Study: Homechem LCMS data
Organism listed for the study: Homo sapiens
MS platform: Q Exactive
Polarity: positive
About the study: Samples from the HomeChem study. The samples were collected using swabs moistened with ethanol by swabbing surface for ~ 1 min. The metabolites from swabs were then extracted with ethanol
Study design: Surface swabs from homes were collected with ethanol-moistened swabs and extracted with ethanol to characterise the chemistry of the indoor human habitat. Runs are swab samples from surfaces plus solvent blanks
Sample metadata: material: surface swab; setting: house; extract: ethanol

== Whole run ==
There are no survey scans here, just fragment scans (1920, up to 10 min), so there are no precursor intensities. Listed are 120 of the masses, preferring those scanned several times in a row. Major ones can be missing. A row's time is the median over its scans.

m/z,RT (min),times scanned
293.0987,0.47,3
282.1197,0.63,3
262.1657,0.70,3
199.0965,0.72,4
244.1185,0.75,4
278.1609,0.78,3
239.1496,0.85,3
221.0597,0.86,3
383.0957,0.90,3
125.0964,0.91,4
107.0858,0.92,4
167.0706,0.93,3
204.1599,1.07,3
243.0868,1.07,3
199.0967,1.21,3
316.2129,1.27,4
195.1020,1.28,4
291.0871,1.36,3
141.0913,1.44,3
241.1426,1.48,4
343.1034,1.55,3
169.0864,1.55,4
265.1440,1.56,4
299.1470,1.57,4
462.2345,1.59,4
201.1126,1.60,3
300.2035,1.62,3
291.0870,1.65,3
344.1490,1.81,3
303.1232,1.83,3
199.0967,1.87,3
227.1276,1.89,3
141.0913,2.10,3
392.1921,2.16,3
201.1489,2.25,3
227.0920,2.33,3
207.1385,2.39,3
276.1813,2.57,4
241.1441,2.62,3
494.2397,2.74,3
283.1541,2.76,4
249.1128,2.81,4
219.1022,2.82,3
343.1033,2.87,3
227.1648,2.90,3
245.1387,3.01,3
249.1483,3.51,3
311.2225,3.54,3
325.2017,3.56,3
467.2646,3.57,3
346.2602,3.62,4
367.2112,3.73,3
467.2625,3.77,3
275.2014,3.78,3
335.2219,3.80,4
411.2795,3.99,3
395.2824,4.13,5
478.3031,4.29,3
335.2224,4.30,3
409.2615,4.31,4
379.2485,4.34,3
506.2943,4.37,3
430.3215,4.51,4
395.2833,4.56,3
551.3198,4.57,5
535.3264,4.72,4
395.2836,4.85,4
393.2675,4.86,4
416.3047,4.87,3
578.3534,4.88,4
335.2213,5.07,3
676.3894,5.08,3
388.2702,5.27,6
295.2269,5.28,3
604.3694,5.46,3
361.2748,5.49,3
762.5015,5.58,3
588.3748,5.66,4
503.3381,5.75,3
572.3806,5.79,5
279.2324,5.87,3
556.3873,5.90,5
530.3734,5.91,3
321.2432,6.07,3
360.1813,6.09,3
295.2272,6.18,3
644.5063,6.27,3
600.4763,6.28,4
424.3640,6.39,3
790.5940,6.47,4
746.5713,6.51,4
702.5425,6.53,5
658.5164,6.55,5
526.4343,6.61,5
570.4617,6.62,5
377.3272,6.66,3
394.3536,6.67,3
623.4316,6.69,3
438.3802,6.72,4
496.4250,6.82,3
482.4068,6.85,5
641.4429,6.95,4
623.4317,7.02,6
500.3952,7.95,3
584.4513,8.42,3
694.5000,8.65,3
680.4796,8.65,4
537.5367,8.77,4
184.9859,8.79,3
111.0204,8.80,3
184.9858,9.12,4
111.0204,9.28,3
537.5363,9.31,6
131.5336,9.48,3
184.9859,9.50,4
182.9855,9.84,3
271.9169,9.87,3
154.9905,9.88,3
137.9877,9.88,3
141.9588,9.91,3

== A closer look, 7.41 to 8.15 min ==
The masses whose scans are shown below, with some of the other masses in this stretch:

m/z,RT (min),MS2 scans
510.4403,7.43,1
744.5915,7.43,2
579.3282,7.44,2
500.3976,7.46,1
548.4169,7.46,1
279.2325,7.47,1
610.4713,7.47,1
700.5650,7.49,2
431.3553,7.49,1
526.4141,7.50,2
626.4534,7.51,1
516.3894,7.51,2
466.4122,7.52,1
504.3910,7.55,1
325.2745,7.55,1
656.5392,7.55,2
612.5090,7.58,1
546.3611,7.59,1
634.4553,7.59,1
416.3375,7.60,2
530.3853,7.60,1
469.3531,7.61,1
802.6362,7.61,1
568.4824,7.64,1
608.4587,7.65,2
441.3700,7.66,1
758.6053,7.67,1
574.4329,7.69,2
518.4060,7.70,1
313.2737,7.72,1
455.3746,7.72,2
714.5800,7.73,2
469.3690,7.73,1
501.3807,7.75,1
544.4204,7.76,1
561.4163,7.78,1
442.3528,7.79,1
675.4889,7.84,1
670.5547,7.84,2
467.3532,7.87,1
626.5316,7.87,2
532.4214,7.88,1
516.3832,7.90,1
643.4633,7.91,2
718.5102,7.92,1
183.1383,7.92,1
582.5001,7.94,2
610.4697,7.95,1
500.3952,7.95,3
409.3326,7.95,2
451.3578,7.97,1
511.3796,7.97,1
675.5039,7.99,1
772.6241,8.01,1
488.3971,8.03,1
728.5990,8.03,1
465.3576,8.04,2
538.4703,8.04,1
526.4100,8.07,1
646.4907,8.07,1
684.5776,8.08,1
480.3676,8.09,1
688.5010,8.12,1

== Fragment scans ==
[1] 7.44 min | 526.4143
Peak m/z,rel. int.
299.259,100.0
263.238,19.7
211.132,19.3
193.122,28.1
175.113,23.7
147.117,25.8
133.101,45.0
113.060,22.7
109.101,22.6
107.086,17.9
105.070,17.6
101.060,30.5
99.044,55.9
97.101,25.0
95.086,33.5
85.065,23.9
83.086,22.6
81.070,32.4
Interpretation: Low-mass fragments fit 147.117 C11H15+, 113.060 C6H9O2+, 109.101 C8H13+, 107.086 C8H11+, 105.070 C8H9+, 101.060 C5H9O2+, 99.044 C5H7O2+, 97.101 C7H13+, 95.086 C7H11+, 85.065 C5H9O+, 83.086 C6H11+, 81.070 C6H9+. No formula scored well. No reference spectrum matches.

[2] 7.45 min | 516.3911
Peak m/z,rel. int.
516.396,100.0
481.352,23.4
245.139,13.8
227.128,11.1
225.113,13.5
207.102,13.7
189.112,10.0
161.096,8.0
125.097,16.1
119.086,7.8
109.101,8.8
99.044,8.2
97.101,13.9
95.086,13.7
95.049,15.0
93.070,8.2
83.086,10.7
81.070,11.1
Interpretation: Losses from the precursor: H2O + NH3 to 481.352. Formula candidates: C28H54NO7+, score 0.86. Assuming C28H54NO7+: peaks explained: 481.352 C28H49O6+, 245.139 C12H21O5+, 227.128 C12H19O4+, 225.113 C12H17O4+, 207.102 C12H15O3+, 189.112 C9H17O4+, 161.096 C11H13O+, 119.086 C9H11+, 109.101 C8H13+, 99.044 C5H7O2+, 97.101 C7H13+, 95.086 C7H11+, 95.049 C6H7O+, 93.070 C7H9+, 83.086 C6H11+, 81.070 C6H9+. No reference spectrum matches.

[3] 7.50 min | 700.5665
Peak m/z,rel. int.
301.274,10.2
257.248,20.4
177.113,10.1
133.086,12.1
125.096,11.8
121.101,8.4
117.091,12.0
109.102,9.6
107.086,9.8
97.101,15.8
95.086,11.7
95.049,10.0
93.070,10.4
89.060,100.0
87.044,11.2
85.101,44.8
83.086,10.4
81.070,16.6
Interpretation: Low-mass fragments fit 117.091 C6H13O2+, 109.102 C8H13+, 107.086 C8H11+, 97.101 C7H13+, 95.086 C7H11+, 95.049 C6H7O+, 93.070 C7H9+, 89.060 C4H9O2+, 87.044 C4H7O2+, 85.101 C6H13+, 83.086 C6H11+, 81.070 C6H9+. Commonly read as 89.060 (polyethylene glycol unit), though other structures fit. No formula scored well. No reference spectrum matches.

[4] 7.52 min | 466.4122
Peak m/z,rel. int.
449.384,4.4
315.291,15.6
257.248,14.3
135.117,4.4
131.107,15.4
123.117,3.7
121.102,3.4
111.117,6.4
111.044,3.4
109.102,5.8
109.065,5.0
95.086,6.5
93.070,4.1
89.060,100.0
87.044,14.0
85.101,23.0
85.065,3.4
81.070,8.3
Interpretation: Likely formula C25H52O6 ([M+NH4]+, ion C25H56NO6+).
Peak assignments:
- 449.384 C25H53O6+ (NH3 lost)
- 135.117 C10H15+
- 131.107 C7H15O2+
- 111.117 C8H15+
- 109.102 C8H13+
- 109.065 C7H9O+
- 95.086 C7H11+
- 93.070 C7H9+
- 87.044 C4H7O2+
- 85.101 C6H13+
- 81.070 C6H9+
Possible structures for C25H52O6 [M+NH4]+ (probability):
- CCCCCCCCCCCCOCCOCCOCC(C)OCC(C)OCC(C)O (in silico): 0.11
- CCCCCCCCCCCCOCC(C)OCC(C)OCC(C)OCCOCCO: 0.06
- not listed: 0.83

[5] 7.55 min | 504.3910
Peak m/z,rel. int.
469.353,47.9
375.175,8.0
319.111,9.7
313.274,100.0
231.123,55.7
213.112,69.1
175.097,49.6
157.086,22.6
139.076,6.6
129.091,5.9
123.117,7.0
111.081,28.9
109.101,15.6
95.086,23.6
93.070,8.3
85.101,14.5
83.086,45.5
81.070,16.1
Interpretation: Likely formula C27H50O7 ([M+NH4]+, ion C27H54NO7+).
Peak assignments:
- 469.353 C27H49O6+ (H2O + NH3 lost)
- 313.274 C19H37O3+
- 231.123 C11H19O5+
- 213.112 C11H17O4+
- 175.097 C8H15O4+
- 157.086 C8H13O3+
- 139.076 C8H11O2+
- 129.091 C7H13O2+
- 123.117 C9H15+
- 111.081 C7H11O+
- 109.101 C8H13+
- 95.086 C7H11+
- 93.070 C7H9+
- 85.101 C6H13+
- 83.086 C6H11+
- 81.070 C6H9+

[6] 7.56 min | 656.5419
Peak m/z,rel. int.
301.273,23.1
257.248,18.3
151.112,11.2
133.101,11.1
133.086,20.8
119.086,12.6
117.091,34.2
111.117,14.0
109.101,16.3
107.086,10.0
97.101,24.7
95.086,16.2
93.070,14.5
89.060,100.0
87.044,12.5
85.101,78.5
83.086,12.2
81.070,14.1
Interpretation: Low-mass fragments fit 151.112 C10H15O+, 119.086 C9H11+, 117.091 C6H13O2+, 111.117 C8H15+, 109.101 C8H13+, 107.086 C8H11+, 97.101 C7H13+, 95.086 C7H11+, 93.070 C7H9+, 89.060 C4H9O2+, 87.044 C4H7O2+, 85.101 C6H13+, 83.086 C6H11+, 81.070 C6H9+. Commonly read as 89.060 (polyethylene glycol unit), though other structures fit. No formula scored well. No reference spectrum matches.

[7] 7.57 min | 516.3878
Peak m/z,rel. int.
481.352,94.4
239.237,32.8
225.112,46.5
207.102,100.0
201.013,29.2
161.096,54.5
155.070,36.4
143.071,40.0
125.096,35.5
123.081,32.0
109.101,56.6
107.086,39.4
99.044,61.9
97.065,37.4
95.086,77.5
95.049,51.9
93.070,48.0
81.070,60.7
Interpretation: Best ion formula, uncertain: C26H55NNaO7+. This ion alone may not settle the call.
Peak assignments:
- 239.237 C16H31O+
- 225.112 C12H17O4+
- 207.102 C12H15O3+
- 161.096 C11H13O+
- 155.070 C8H11O3+
- 143.071 C7H11O3+
- 109.101 C8H13+
- 107.086 C8H11+
- 99.044 C5H7O2+
- 97.065 C6H9O+
- 95.086 C7H11+
- 95.049 C6H7O+
- 93.070 C7H9+
- 81.070 C6H9+

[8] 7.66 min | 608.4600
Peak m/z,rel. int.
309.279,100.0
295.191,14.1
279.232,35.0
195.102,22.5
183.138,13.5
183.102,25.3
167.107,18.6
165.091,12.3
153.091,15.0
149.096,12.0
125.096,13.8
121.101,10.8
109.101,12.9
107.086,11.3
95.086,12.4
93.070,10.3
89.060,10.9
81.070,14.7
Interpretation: Low-mass fragments fit 167.107 C10H15O2+, 149.096 C10H13O+, 109.101 C8H13+, 107.086 C8H11+, 95.086 C7H11+, 93.070 C7H9+, 89.060 C4H9O2+, 81.070 C6H9+. No formula scored well. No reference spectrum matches.

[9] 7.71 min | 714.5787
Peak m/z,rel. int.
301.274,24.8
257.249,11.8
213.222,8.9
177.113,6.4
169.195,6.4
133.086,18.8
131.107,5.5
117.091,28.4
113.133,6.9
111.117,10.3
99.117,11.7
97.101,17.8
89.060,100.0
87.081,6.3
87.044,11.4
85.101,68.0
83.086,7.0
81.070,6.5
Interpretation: Low-mass fragments fit 169.195 C12H25+, 131.107 C7H15O2+, 117.091 C6H13O2+, 113.133 C8H17+, 111.117 C8H15+, 99.117 C7H15+, 97.101 C7H13+, 89.060 C4H9O2+, 87.081 C5H11O+, 87.044 C4H7O2+, 85.101 C6H13+, 83.086 C6H11+, 81.070 C6H9+. Commonly read as 89.060 (polyethylene glycol unit), though other structures fit. No formula scored well. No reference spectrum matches.

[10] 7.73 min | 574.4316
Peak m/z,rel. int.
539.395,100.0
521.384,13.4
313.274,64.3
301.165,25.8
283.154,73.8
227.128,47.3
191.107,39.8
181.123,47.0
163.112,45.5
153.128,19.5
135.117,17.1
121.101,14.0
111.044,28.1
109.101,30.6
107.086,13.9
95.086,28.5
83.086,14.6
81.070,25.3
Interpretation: Best ion formula, uncertain: C31H60NO8+.
Peak assignments:
- 539.395 C31H55O7+ (H2O + NH3 lost)
- 521.384 C31H53O6+ (2 H2O + NH3 lost)
- 313.274 C19H37O3+
- 301.165 C15H25O6+
- 283.154 C15H23O5+
- 227.128 C12H19O4+
- 191.107 C12H15O2+
- 181.123 C11H17O2+
- 163.112 C11H15O+
- 153.128 C10H17O+
- 135.117 C10H15+
- 111.044 C6H7O2+
- 109.101 C8H13+
- 107.086 C8H11+
- 95.086 C7H11+
- 83.086 C6H11+
- 81.070 C6H9+

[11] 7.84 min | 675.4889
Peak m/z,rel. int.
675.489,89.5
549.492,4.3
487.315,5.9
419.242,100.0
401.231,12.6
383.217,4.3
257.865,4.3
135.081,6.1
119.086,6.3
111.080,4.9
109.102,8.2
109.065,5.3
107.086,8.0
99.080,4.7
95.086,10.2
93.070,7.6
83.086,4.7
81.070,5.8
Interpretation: Best ion formula, uncertain: C36H68NO10+. The selected precursor is its M+1 isotope peak.

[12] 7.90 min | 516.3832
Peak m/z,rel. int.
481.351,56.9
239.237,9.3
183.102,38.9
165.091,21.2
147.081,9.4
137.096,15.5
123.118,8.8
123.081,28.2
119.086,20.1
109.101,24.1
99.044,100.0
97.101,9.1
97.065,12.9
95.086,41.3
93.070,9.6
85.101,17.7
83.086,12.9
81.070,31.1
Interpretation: Low-mass fragments fit 137.096 C9H13O+, 123.118 C9H15+, 119.086 C9H11+, 109.101 C8H13+, 99.044 C5H7O2+, 97.101 C7H13+, 97.065 C6H9O+, 95.086 C7H11+, 93.070 C7H9+, 85.101 C6H13+, 83.086 C6H11+, 81.070 C6H9+. No formula scored well. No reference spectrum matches.

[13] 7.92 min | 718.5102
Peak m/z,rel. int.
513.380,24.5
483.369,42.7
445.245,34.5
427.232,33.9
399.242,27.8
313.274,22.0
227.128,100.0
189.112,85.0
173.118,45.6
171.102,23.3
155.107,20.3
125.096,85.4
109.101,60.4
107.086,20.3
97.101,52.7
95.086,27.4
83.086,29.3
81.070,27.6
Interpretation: Best ion formula, uncertain: C38H72NO11+.
Peak assignments:
- 513.380 C29H53O7+
- 483.369 C28H51O6+
- 445.245 C22H37O9+
- 313.274 C19H37O3+
- 227.128 C12H19O4+
- 189.112 C9H17O4+
- 173.118 C9H17O3+
- 171.102 C9H15O3+
- 155.107 C9H15O2+
- 109.101 C8H13+
- 107.086 C8H11+
- 97.101 C7H13+
- 95.086 C7H11+
- 83.086 C6H11+
- 81.070 C6H9+

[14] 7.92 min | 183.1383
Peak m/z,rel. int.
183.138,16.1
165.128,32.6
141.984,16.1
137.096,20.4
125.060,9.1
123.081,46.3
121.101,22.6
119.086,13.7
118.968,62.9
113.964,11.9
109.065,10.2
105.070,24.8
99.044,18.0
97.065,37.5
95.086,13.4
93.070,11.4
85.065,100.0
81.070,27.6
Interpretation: The ion is C11H19O2+.
Peak assignments:
- 183.138 C11H19O2+ precursor
- 165.128 C11H17O+ (H2O lost)
- 137.096 C9H13O+ (C2H6O lost)
- 125.060 C7H9O2+ (C4H10 lost)
- 119.086 C9H11+
- 109.065 C7H9O+ (C4H10O lost)
- 105.070 C8H9+
- 99.044 C5H7O2+ (C6H12 lost)
- 97.065 C6H9O+ (C5H10O lost)
- 95.086 C7H11+ (C4H8O2 lost)
- 93.070 C7H9+ (C4H10O2 lost)
- 85.065 C5H9O+ (C6H10O lost)
- 81.070 C6H9+

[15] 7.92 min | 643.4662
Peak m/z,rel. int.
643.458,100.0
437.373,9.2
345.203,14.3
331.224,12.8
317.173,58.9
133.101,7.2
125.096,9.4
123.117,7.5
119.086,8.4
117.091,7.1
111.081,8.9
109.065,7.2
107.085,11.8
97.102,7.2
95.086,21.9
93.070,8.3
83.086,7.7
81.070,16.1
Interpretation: Low-mass fragments fit 123.117 C9H15+, 119.086 C9H11+, 117.091 C6H13O2+, 111.081 C7H11O+, 109.065 C7H9O+, 107.085 C8H11+, 97.102 C7H13+, 95.086 C7H11+, 93.070 C7H9+, 83.086 C6H11+, 81.070 C6H9+. No formula scored well. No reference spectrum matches.

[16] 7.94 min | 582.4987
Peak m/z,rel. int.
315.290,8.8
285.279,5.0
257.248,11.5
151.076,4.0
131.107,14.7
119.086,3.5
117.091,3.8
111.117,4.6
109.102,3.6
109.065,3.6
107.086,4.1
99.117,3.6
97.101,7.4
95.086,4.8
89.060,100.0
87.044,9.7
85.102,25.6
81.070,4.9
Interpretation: Low-mass fragments fit 131.107 C7H15O2+, 97.101 C7H13+, 89.060 C4H9O2+, 87.044 C4H7O2+, 85.102 C6H13+. Commonly read as 89.060 (polyethylene glycol unit), though other structures fit. No formula scored well. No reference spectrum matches.

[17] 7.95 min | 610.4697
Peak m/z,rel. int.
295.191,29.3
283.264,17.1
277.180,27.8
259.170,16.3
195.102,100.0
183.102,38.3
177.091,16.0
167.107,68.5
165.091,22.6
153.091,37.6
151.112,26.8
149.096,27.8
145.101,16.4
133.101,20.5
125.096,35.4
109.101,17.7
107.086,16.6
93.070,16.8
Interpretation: Best ion formula, uncertain: C35H64NO7+.
Peak assignments:
- 295.191 C17H27O4+
- 283.264 C18H35O2+
- 277.180 C17H25O3+
- 259.170 C17H23O2+
- 195.102 C11H15O3+
- 183.102 C10H15O3+
- 177.091 C11H13O2+
- 167.107 C10H15O2+
- 165.091 C10H13O2+
- 153.091 C9H13O2+
- 151.112 C10H15O+
- 149.096 C10H13O+
- 145.101 C11H13+
- 109.101 C8H13+
- 107.086 C8H11+
- 93.070 C7H9+
Possible structures for C35H60O7 [M+NH4]+ (probability):
- CCCCCCCCCCCCC(O)C1CCC(C(O)CCCCC(=O)CC2CCCC(CC3=CC(C)OC3=O)O2)O1: 0.20
- CCCCCCCCC(O)C1CCC(C2CCC(C(O)CCCCC(=O)CCCCCCCC3=CC(C)OC3=O)O2)O1: 0.05
- not listed: 0.75

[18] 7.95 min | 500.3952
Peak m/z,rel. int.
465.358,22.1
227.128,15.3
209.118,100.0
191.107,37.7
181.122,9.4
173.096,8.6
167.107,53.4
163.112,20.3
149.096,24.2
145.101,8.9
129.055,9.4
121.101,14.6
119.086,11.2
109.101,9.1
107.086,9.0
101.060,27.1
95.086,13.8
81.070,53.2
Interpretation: The ion is C28H54NO6+.
Peak assignments:
- 465.358 C28H49O5+ (H2O + NH3 lost)
- 227.128 C12H19O4+
- 209.118 C12H17O3+
- 191.107 C12H15O2+
- 181.122 C11H17O2+
- 173.096 C12H13O+
- 167.107 C10H15O2+
- 163.112 C11H15O+
- 149.096 C10H13O+
- 145.101 C11H13+
- 129.055 C6H9O3+
- 119.086 C9H11+
- 109.101 C8H13+
- 107.086 C8H11+
- 101.060 C5H9O2+
- 95.086 C7H11+
- 81.070 C6H9+

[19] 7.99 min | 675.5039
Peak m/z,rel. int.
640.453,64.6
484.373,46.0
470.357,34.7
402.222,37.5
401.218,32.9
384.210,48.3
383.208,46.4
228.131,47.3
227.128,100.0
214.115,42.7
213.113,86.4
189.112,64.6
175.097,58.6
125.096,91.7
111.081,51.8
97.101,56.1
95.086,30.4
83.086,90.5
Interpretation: Low-mass fragments fit 111.081 C7H11O+, 97.101 C7H13+, 95.086 C7H11+, 83.086 C6H11+. No formula scored well. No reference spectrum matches.

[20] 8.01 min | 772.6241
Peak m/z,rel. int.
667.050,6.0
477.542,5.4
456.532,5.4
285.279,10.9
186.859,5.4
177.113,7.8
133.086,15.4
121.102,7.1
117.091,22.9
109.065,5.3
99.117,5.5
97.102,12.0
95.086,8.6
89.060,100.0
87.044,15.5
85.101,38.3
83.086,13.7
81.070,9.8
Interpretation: Low-mass fragments fit 117.091 C6H13O2+, 99.117 C7H15+, 97.102 C7H13+, 95.086 C7H11+, 89.060 C4H9O2+, 87.044 C4H7O2+, 85.101 C6H13+, 83.086 C6H11+, 81.070 C6H9+. Commonly read as 89.060 (polyethylene glycol unit), though other structures fit. No formula scored well. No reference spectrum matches.

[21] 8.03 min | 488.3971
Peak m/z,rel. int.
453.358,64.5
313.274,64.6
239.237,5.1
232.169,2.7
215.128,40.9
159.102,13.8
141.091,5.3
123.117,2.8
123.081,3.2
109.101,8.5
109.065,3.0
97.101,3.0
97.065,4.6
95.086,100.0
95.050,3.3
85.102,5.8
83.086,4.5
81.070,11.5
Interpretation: Best ion formula, uncertain: C27H54NO6+.
Peak assignments:
- 453.358 C27H49O5+ (H2O + NH3 lost)
- 313.274 C19H37O3+
- 239.237 C16H31O+
- 215.128 C11H19O4+
- 159.102 C8H15O3+
- 141.091 C8H13O2+
- 109.101 C8H13+
- 97.065 C6H9O+
- 95.086 C7H11+
- 85.102 C6H13+
- 83.086 C6H11+
- 81.070 C6H9+

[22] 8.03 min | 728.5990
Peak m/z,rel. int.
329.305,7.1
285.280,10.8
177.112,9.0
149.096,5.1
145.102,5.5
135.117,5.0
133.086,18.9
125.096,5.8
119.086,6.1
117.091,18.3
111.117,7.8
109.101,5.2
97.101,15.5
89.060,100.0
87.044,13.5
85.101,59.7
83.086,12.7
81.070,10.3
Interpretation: Low-mass fragments fit 149.096 C10H13O+, 145.102 C11H13+, 119.086 C9H11+, 111.117 C8H15+, 109.101 C8H13+, 97.101 C7H13+, 89.060 C4H9O2+, 87.044 C4H7O2+, 85.101 C6H13+, 83.086 C6H11+, 81.070 C6H9+. Commonly read as 89.060 (polyethylene glycol unit), though other structures fit. No formula scored well. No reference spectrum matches.

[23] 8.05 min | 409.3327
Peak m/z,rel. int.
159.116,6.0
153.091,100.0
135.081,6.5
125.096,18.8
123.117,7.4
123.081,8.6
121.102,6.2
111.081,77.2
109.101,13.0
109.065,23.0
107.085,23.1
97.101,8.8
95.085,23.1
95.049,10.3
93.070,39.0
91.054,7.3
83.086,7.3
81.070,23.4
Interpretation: The ion is C25H45O4+.
Peak assignments:
- 159.116 C12H15+
- 153.091 C9H13O2+
- 123.117 C9H15+
- 111.081 C7H11O+
- 109.101 C8H13+
- 109.065 C7H9O+
- 107.085 C8H11+
- 97.101 C7H13+
- 95.085 C7H11+
- 95.049 C6H7O+
- 93.070 C7H9+
- 91.054 C7H7+
- 83.086 C6H11+
- 81.070 C6H9+

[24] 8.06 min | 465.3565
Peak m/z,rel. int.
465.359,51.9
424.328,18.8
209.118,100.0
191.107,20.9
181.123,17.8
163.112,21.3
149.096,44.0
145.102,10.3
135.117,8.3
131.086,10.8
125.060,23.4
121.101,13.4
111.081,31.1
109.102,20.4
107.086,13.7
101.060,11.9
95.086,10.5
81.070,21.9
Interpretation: Best ion formula, uncertain: C28H49O5+. This scan alone may not settle the call.
Peak assignments:
- 465.359 C28H49O5+ precursor
- 209.118 C12H17O3+
- 191.107 C12H15O2+
- 181.123 C11H17O2+
- 163.112 C11H15O+
- 149.096 C10H13O+
- 145.102 C11H13+
- 135.117 C10H15+
- 131.086 C10H11+
- 125.060 C7H9O2+
- 111.081 C7H11O+
- 109.102 C8H13+
- 107.086 C8H11+
- 101.060 C5H9O2+
- 95.086 C7H11+
- 81.070 C6H9+

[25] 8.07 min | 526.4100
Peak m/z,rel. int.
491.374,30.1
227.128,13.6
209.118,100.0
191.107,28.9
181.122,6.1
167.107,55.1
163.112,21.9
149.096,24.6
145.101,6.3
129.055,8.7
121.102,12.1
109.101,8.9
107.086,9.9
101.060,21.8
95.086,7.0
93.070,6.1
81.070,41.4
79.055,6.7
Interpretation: Likely formula C30H52O6 ([M+NH4]+, ion C30H56NO6+).
Peak assignments:
- 491.374 C30H51O5+ (H2O + NH3 lost)
- 227.128 C12H19O4+
- 209.118 C12H17O3+
- 191.107 C12H15O2+
- 181.122 C11H17O2+
- 167.107 C10H15O2+
- 163.112 C11H15O+
- 149.096 C10H13O+
- 145.101 C11H13+
- 129.055 C6H9O3+
- 109.101 C8H13+
- 107.086 C8H11+
- 101.060 C5H9O2+
- 95.086 C7H11+
- 93.070 C7H9+
- 81.070 C6H9+
- 79.055 C6H7+

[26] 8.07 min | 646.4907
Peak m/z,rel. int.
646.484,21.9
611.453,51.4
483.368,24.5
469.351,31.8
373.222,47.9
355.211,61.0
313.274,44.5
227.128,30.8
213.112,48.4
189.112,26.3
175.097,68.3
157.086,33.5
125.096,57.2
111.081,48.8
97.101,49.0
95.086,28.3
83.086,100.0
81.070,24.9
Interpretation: Best ion formula, uncertain: C35H68NO9+.
Peak assignments:
- 646.484 C35H68NO9+ precursor
- 611.453 C35H63O8+ (H2O + NH3 lost)
- 483.368 C28H51O6+
- 469.351 C27H49O6+
- 373.222 C19H33O7+
- 355.211 C19H31O6+
- 313.274 C19H37O3+
- 227.128 C12H19O4+
- 213.112 C11H17O4+
- 189.112 C9H17O4+
- 175.097 C8H15O4+
- 157.086 C8H13O3+
- 111.081 C7H11O+
- 97.101 C7H13+
- 95.086 C7H11+
- 83.086 C6H11+
- 81.070 C6H9+

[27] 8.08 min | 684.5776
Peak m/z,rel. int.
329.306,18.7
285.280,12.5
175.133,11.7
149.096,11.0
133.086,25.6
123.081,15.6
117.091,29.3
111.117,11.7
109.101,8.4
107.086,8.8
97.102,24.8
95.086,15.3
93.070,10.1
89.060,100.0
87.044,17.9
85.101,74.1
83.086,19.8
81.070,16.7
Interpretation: Low-mass fragments fit 149.096 C10H13O+, 117.091 C6H13O2+, 111.117 C8H15+, 109.101 C8H13+, 107.086 C8H11+, 97.102 C7H13+, 95.086 C7H11+, 93.070 C7H9+, 89.060 C4H9O2+, 87.044 C4H7O2+, 85.101 C6H13+, 83.086 C6H11+, 81.070 C6H9+. Commonly read as 89.060 (polyethylene glycol unit), though other structures fit. No formula scored well. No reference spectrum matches.

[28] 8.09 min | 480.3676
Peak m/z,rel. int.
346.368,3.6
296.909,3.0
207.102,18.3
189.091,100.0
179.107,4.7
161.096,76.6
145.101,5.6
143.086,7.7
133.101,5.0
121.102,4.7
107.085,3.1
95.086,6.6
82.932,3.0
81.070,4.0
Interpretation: Best ion formula, uncertain: C28H50NO5+.
Peak assignments:
- 207.102 C12H15O3+
- 189.091 C12H13O2+
- 179.107 C11H15O2+
- 161.096 C11H13O+
- 145.101 C11H13+
- 143.086 C11H11+
- 95.086 C7H11+
- 81.070 C6H9+
Possible structures for C28H46O5 [M+NH4]+ (probability):
- CCCC=C1OC(=O)C2=C1CCC(O)C2OC(=O)CCCCCCCCCCCCCCC: 0.10
- CCCC=C1OC(=O)C2=C1CCC(OC(=O)CCCCCCCCCCCCCCC)C2O: 0.07
- not listed: 0.83

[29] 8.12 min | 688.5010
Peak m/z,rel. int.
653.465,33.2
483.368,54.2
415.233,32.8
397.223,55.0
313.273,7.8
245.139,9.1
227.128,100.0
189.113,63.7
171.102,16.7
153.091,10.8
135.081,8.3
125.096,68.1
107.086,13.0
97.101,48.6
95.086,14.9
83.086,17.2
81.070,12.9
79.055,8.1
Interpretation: Best ion formula, uncertain: C37H70NO10+.
Peak assignments:
- 653.465 C37H65O9+ (H2O + NH3 lost)
- 483.368 C28H51O6+
- 415.233 C21H35O8+
- 313.273 C19H37O3+
- 245.139 C12H21O5+
- 227.128 C12H19O4+
- 189.113 C9H17O4+
- 171.102 C9H15O3+
- 153.091 C9H13O2+
- 107.086 C8H11+
- 97.101 C7H13+
- 95.086 C7H11+
- 83.086 C6H11+
- 81.070 C6H9+
- 79.055 C6H7+

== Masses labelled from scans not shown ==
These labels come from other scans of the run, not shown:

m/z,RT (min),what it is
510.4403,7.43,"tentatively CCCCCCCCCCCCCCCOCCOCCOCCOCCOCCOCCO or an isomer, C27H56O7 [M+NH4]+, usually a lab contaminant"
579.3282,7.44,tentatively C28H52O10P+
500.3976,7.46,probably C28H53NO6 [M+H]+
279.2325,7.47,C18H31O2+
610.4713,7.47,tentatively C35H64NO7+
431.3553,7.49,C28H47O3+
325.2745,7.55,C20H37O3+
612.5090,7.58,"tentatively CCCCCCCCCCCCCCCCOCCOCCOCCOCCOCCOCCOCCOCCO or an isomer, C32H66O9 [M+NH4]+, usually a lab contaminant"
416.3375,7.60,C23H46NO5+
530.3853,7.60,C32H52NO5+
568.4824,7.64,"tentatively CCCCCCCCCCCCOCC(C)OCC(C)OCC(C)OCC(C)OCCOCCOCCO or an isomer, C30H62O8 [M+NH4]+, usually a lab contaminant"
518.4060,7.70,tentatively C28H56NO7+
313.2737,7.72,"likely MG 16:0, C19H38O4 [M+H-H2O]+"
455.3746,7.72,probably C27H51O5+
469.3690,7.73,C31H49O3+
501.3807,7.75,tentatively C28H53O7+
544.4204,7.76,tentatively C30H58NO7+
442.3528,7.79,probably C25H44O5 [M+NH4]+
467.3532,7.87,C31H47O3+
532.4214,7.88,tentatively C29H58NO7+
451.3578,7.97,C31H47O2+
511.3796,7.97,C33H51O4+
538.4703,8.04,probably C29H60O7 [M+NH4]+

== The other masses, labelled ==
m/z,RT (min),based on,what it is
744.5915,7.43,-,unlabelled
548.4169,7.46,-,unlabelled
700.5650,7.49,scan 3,unlabelled
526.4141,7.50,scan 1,unlabelled
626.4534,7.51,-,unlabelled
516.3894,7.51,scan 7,tentatively C26H55NNaO7+
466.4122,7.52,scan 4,probably C25H52O6 [M+NH4]+
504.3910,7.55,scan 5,probably C27H50O7 [M+NH4]+
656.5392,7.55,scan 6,unlabelled
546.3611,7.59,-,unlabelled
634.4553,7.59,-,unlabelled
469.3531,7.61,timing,probably [M+H-H2O]+ of the molecule that gives 504.3910 (C27H50O7)
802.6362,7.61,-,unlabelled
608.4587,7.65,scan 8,unlabelled
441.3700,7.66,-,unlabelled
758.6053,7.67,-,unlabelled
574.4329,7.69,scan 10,tentatively C31H60NO8+
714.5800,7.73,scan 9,unlabelled
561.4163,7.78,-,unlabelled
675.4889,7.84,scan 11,perhaps an isotope peak of C36H68NO10+
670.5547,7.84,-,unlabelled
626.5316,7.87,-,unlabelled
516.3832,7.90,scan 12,unlabelled
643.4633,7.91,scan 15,unlabelled
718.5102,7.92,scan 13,tentatively C38H72NO11+
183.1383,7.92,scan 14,C11H19O2+
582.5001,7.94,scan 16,unlabelled
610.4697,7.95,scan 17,tentatively C35H64NO7+
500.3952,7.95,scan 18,C28H54NO6+
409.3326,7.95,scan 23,C25H45O4+
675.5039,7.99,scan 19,unlabelled
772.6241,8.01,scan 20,unlabelled
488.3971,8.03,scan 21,tentatively C27H54NO6+
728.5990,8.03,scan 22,unlabelled
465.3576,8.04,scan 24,tentatively C28H49O5+
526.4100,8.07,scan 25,probably C30H52O6 [M+NH4]+
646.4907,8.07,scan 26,tentatively C35H68NO9+
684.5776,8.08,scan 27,unlabelled
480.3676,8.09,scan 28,tentatively C28H50NO5+
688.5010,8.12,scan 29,tentatively C37H70NO10+

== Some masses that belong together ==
- At 7.55 min, 2 masses probably come from one molecule, C27H50O7: 504.3910 [M+NH4]+ and 469.3531 [M+H-H2O]+.